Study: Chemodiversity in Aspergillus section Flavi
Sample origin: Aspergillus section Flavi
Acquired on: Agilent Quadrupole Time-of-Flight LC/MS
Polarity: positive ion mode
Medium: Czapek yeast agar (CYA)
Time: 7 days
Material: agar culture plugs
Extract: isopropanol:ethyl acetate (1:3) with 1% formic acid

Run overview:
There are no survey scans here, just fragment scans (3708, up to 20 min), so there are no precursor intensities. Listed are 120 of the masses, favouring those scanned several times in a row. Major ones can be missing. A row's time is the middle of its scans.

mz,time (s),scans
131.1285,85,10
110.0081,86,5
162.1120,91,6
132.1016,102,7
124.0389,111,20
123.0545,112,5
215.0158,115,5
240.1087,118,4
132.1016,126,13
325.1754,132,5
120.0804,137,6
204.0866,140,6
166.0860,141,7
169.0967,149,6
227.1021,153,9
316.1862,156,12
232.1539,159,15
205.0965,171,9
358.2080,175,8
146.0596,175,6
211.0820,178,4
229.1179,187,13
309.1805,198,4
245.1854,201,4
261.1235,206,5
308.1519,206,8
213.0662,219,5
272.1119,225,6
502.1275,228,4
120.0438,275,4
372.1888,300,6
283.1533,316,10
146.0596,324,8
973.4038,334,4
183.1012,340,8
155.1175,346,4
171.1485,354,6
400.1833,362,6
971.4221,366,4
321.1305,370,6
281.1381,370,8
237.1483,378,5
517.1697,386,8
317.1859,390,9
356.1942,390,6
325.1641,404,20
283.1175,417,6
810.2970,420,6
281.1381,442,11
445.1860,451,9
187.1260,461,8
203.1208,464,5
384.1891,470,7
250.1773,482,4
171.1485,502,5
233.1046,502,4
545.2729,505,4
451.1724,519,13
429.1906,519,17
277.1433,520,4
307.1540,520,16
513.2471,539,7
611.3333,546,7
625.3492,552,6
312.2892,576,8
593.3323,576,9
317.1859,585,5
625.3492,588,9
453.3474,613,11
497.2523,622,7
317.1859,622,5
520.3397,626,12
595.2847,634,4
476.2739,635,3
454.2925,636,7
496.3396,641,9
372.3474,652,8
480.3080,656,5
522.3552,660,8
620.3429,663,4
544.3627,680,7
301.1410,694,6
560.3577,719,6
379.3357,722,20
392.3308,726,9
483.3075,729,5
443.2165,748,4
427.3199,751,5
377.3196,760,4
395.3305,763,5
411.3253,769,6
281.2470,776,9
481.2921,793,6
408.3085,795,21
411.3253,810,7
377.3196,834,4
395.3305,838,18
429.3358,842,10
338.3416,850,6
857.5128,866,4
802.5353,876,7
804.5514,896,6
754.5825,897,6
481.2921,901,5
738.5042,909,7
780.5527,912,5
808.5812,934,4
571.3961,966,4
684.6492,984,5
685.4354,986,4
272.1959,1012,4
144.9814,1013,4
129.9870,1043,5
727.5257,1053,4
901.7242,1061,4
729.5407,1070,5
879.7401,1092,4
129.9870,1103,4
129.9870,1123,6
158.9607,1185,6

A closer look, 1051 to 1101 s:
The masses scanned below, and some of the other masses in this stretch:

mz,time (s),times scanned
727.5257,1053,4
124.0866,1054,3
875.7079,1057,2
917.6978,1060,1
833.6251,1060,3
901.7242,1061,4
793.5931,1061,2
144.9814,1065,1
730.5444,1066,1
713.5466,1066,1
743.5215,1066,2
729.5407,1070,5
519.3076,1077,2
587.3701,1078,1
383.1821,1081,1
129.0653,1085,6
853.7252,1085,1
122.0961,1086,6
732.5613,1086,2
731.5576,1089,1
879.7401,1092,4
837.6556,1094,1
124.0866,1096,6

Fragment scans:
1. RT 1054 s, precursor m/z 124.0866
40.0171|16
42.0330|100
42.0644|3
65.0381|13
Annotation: C6H10N3+; most likely C6H9N3 as [M+H]+. No structure assigned. (p = 0.77).
Peak assignments: 40.0171 = C2H2N+ loss of C4H8N2; 42.0330 = C2H4N+ loss of C4H6N2; 65.0381 = C5H5+ loss of CH5N3
Candidates for C6H9N3 [M+H]+, with the chance of each: benzene-1,3,5-triamine, Nc1cc(N)cc(N)c1: 33%; 2-amino-4,6-dimethylpyrimidine, Cc1cc(C)nc(N)n1: 7%; benzene-1,2,4-triamine, Nc1ccc(N)c(N)c1: 5%; none of these: 55%

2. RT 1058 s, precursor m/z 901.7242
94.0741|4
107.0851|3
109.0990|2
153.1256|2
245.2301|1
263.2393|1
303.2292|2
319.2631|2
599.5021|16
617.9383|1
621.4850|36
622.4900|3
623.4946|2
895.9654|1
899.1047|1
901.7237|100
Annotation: Tentative composition C57H98NaO6+.
Peak assignments: 107.0851 = C8H11+; 153.1256 = C8H18NaO+; 303.2292 = C18H32NaO2+; 319.2631 = C21H35O2+; 901.7237 = C57H98NaO6+ precursor

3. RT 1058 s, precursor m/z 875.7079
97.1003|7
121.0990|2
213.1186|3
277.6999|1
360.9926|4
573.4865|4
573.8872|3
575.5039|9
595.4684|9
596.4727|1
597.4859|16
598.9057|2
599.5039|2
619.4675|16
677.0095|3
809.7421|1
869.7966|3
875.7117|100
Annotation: Tentative composition C55H96NaO6+.
Peak assignments: 97.1003 = C7H13+; 575.5039 = C37H67O4+; 599.5039 = C39H67O4+; 619.4675 = C39H64NaO4+; 875.7117 = C55H96NaO6+ precursor

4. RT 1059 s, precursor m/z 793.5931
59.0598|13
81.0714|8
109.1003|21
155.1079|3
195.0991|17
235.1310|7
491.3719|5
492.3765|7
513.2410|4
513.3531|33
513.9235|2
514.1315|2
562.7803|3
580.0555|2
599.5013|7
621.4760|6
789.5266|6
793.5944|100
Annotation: C48H82NaO7+; most likely C48H82O7 as [M+Na]+. No structure assigned. A better scan would help confirm this. (p = 0.73).
Peak assignments: 109.1003 = C8H13+; 195.0991 = C9H16NaO3+; 513.3531 = C30H50NaO5+; 793.5944 = C48H82NaO7+ precursor

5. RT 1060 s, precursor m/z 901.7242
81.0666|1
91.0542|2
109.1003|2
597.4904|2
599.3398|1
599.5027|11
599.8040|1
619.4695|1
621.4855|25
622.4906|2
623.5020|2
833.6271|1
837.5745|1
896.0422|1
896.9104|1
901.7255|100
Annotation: Tentative composition C57H98NaO6+.
Peak assignments: 91.0542 = C7H7+; 109.1003 = C8H13+; 901.7255 = C57H98NaO6+ precursor

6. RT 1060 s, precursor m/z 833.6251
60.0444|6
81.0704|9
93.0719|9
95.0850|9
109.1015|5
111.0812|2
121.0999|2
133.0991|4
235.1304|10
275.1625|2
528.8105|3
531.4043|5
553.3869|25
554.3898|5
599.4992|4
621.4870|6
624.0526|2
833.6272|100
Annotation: Tentative composition C51H86NaO7+. A better scan would help confirm this. (p = 0.71).
Peak assignments: 81.0704 = C6H9+; 95.0850 = C7H11+; 109.1015 = C8H13+; 111.0812 = C7H11O+; 121.0999 = C9H13+; 235.1304 = C12H20NaO3+; 531.4043 = C33H55O5+; 833.6272 = C51H86NaO7+ precursor
Candidates for C51H86O7 [M+Na]+, with the chance of each: CCC=CCC1C(O)CCC1CC(=O)OCC(COC(=O)CCCCCCCC=CCC=CCCCCC)OC(=O)CCCCCCCC=CCC=CCCCCC: 16%; CCC=CCC1C(O)CCC1CC(=O)OC(COC(=O)CCCCCCCC=CCC=CCCCCC)COC(=O)CCCCCCCC=CCC=CCCCCC: 6%; none of these: 78%

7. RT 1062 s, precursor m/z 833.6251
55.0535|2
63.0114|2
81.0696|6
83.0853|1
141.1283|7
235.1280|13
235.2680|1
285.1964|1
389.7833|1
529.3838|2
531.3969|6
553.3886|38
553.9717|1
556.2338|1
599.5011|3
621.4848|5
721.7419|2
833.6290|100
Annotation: Fragments with one fitting formula: 81.0696 C6H9+, 55.0535 C4H7+.

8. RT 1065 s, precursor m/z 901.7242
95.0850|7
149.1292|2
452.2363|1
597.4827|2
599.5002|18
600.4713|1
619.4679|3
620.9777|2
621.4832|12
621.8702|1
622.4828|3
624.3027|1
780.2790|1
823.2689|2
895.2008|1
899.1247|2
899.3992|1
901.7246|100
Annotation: Tentative composition C57H98NaO6+.
Peak assignments: 95.0850 = C7H11+; 597.4827 = C37H66NaO4+; 901.7246 = C57H98NaO6+ precursor

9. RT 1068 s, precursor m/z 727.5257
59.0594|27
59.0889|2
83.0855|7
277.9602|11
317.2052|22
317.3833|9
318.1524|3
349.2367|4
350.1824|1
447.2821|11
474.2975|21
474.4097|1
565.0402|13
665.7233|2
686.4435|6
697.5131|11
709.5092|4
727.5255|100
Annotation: Mass differences fit CH2O to 697.5131. Fragments with one fitting formula: 83.0855 C6H11+, 59.0594 C2H7N2+.

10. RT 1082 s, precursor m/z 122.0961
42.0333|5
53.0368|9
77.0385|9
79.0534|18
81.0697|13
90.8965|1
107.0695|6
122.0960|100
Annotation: Ion formula C8H12N+; adduct and structure open. (p = 1.00). Class: Pyridines and derivatives.
Peak assignments: 42.0333 = C2H4N+ loss of C6H8; 77.0385 = C6H5+ loss of C2H7N; 79.0534 = C6H7+ loss of C2H5N; 81.0697 = C6H9+ loss of C2H3N; 122.0960 = C8H12N+ precursor

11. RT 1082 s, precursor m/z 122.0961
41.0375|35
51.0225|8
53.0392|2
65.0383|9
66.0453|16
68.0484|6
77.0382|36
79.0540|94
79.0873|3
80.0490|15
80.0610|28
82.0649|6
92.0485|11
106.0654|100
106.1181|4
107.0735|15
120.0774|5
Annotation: C8H12N+; most likely C8H11N as [M+H]+. No structure assigned. (p = 0.97). Class: Pyridines and derivatives.
Peak assignments: 51.0225 = C4H3+ loss of C4H9N; 65.0383 = C5H5+ loss of C3H7N; 68.0484 = C4H6N+ loss of C4H6; 77.0382 = C6H5+ loss of C2H7N; 79.0540 = C6H7+ loss of C2H5N; 80.0490 = C5H6N+ loss of C3H6; 92.0485 = C6H6N+ loss of C2H6; 106.0654 = C7H8N+ loss of CH4; 107.0735 = C7H9N+•
Candidates for C8H11N [M+H]+, with the chance of each: 2,4,6-Trimethylpyridine, Cc1cc(C)nc(C)c1: 28%; 2,3,6-trimethylpyridine, Cc1ccc(C)c(C)n1: 6%; 2,3,5-Trimethylpyridine, Cc1cnc(C)c(C)c1: 4%; none of these: 62%

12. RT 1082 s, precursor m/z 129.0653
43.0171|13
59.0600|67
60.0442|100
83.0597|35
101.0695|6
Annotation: Ion formula C5H9N2O2+; adduct and structure open. (p = 0.99).
Peak assignments: 43.0171 = C2H3O+ loss of C3H6N2O; 59.0600 = C2H7N2+ loss of C3H2O2; 60.0442 = C2H6NO+ loss of C3H3NO; 83.0597 = C4H7N2+ loss of CH2O2

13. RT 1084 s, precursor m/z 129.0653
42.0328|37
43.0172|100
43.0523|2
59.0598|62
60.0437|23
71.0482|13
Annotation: Ion formula C5H9N2O2+; adduct and structure open. (p = 1.00).
Peak assignments: 42.0328 = C2H4N+ loss of C3H5NO2; 43.0172 = C2H3O+ loss of C3H6N2O; 59.0598 = C2H7N2+ loss of C3H2O2; 60.0437 = C2H6NO+ loss of C3H3NO; 71.0482 = C4H7O+ loss of CH2N2O

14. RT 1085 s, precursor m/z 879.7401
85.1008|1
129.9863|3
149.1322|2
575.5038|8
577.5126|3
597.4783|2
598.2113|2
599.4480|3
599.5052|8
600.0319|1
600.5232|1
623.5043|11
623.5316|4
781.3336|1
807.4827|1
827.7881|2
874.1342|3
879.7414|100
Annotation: Tentative composition C57H99O6+.
Peak assignments: 85.1008 = C6H13+; 149.1322 = C11H17+; 575.5038 = C37H67O4+; 599.5052 = C39H67O4+; 623.5043 = C41H67O4+; 879.7414 = C57H99O6+ precursor

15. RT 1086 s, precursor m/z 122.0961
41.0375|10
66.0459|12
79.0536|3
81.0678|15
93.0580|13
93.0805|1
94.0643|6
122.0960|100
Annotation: Ion formula C8H12N+; adduct and structure open. (p = 1.00).
Peak assignments: 41.0375 = C3H5+ loss of C5H7N; 79.0536 = C6H7+ loss of C2H5N; 93.0580 = C6H7N+•; 122.0960 = C8H12N+ precursor

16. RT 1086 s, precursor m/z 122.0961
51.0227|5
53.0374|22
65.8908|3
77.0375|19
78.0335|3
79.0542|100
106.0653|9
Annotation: Ion formula C8H12N+; adduct and structure open. (p = 1.00). Class: Pyridines and derivatives.
Peak assignments: 51.0227 = C4H3+ loss of C4H9N; 77.0375 = C6H5+ loss of C2H7N; 79.0542 = C6H7+ loss of C2H5N; 106.0653 = C7H8N+ loss of CH4

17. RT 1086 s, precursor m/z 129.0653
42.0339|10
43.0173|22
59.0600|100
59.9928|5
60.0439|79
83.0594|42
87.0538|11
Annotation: Ion formula C5H9N2O2+; adduct and structure open. (p = 1.00).
Peak assignments: 42.0339 = C2H4N+ loss of C3H5NO2; 43.0173 = C2H3O+ loss of C3H6N2O; 59.0600 = C2H7N2+ loss of C3H2O2; 60.0439 = C2H6NO+ loss of C3H3NO; 83.0594 = C4H7N2+ loss of CH2O2

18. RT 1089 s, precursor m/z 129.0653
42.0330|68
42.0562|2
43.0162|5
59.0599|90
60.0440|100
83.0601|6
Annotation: Ion formula C5H9N2O2+; adduct and structure open. (p = 1.00).
Peak assignments: 42.0330 = C2H4N+ loss of C3H5NO2; 59.0599 = C2H7N2+ loss of C3H2O2; 60.0440 = C2H6NO+ loss of C3H3NO; 83.0601 = C4H7N2+ loss of CH2O2

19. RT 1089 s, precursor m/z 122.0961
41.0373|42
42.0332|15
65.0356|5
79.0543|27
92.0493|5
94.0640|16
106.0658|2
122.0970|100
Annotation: Ion formula C8H12N+; adduct and structure open. (p = 1.00).
Peak assignments: 42.0332 = C2H4N+ loss of C6H8; 79.0543 = C6H7+ loss of C2H5N; 92.0493 = C6H6N+ loss of C2H6; 94.0640 = C6H8N+ loss of C2H4; 106.0658 = C7H8N+ loss of CH4; 122.0970 = C8H12N+ precursor
Candidates for C8H11N [M+H]+, with the chance of each: 2,4,6-Trimethylpyridine, Cc1cc(C)nc(C)c1: 8%; 2,6-Xylidine, Cc1cccc(C)c1N: 6%; 2,3-Xylidine, Cc1cccc(N)c1C: 4%; 2,5-Xylidine, Cc1ccc(C)c(N)c1: 3%; 2,4-Dimethylaniline, Cc1ccc(N)c(C)c1: 3%; none of these: 76%

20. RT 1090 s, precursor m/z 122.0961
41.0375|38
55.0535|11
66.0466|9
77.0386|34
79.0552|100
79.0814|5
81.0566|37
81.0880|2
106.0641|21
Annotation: C8H12N+; most likely C8H11N as [M+H]+. No structure assigned.

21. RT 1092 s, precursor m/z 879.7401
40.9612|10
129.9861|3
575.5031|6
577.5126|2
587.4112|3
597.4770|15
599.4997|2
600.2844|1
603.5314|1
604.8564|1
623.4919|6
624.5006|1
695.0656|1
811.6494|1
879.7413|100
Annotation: Ion formula C55H100NaO6+; adduct and structure open. A better scan would help confirm this.

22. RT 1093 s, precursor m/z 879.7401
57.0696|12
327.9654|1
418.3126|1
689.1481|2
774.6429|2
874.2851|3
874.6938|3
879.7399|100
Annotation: C57H99O6+; most likely C57H98O6 as [M+H]+. No structure assigned. A better scan would help confirm this. (p = 0.81).
Peak assignments: 57.0696 = C4H9+; 879.7399 = C57H99O6+ precursor

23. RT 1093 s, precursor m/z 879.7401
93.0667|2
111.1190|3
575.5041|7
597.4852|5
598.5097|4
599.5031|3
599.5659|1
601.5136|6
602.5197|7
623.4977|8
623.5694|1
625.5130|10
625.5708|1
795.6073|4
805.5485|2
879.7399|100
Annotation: Tentative composition C55H100NaO6+.
Peak assignments: 575.5041 = C37H67O4+; 601.5136 = C37H70NaO4+; 623.4977 = C39H68NaO4+; 623.5694 = C41H76NaO2+; 625.5130 = C39H70NaO4+; 879.7399 = C55H100NaO6+ precursor

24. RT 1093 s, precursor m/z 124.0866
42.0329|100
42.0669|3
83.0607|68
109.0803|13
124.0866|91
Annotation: Ion formula C6H10N3+; adduct and structure open. (p = 1.00).
Peak assignments: 42.0329 = C2H4N+ loss of C4H6N2; 83.0607 = C4H7N2+ loss of C2H3N; 124.0866 = C6H10N3+ precursor

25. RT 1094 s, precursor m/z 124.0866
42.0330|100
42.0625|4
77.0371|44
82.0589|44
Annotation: C6H10N3+; most likely C6H9N3 as [M+H]+. No structure assigned. (p = 0.77).
Peak assignments: 42.0330 = C2H4N+ loss of C4H6N2
Candidates for C6H9N3 [M+H]+, with the chance of each: Ampyzine, CN(C)c1cnccn1: 11%; 2-amino-4,6-dimethylpyrimidine, Cc1cc(C)nc(N)n1: 3%; none of these: 86%

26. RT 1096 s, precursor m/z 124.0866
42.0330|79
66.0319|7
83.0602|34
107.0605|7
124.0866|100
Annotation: Ion formula C6H10N3+; adduct and structure open. (p = 1.00).
Peak assignments: 42.0330 = C2H4N+ loss of C4H6N2; 83.0602 = C4H7N2+ loss of C2H3N; 107.0605 = C6H7N2+ loss of NH3; 124.0866 = C6H10N3+ precursor

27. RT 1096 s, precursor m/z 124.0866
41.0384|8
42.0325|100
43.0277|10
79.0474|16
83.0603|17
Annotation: Ion formula C6H10N3+; adduct and structure open.

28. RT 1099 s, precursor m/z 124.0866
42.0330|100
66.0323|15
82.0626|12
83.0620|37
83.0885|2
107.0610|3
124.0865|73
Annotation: Ion formula C6H10N3+; adduct and structure open. A better scan would help confirm this. (p = 0.98).
Peak assignments: 42.0330 = C2H4N+ loss of C4H6N2; 124.0865 = C6H10N3+ precursor

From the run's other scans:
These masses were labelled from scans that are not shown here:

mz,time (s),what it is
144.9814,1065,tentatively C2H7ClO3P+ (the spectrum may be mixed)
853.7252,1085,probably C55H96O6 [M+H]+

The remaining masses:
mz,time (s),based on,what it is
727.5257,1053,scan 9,unlabelled
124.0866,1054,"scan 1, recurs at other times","probably C6H9N3 [M+H]+ (perhaps background, or a peak's tail)"
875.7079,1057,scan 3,tentatively C55H96NaO6+
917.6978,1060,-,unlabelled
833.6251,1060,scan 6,tentatively C51H86NaO7+
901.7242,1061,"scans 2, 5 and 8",tentatively C57H98NaO6+
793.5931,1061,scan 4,probably C48H82O7 [M+Na]+
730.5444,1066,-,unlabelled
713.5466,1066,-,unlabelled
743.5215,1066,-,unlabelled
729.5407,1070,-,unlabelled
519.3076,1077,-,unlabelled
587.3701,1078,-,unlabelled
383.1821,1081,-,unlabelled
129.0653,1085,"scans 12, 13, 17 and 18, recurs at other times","C5H9N2O2+ (perhaps background, or a peak's tail)"
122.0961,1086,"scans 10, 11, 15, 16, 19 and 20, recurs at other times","probably C8H11N [M+H]+ (perhaps background, or a peak's tail)"
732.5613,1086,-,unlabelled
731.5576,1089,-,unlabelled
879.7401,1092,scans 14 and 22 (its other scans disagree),probably C57H98O6 [M+H]+
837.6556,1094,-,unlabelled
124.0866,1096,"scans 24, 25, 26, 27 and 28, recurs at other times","probably C6H9N3 [M+H]+ (perhaps background, or a peak's tail)"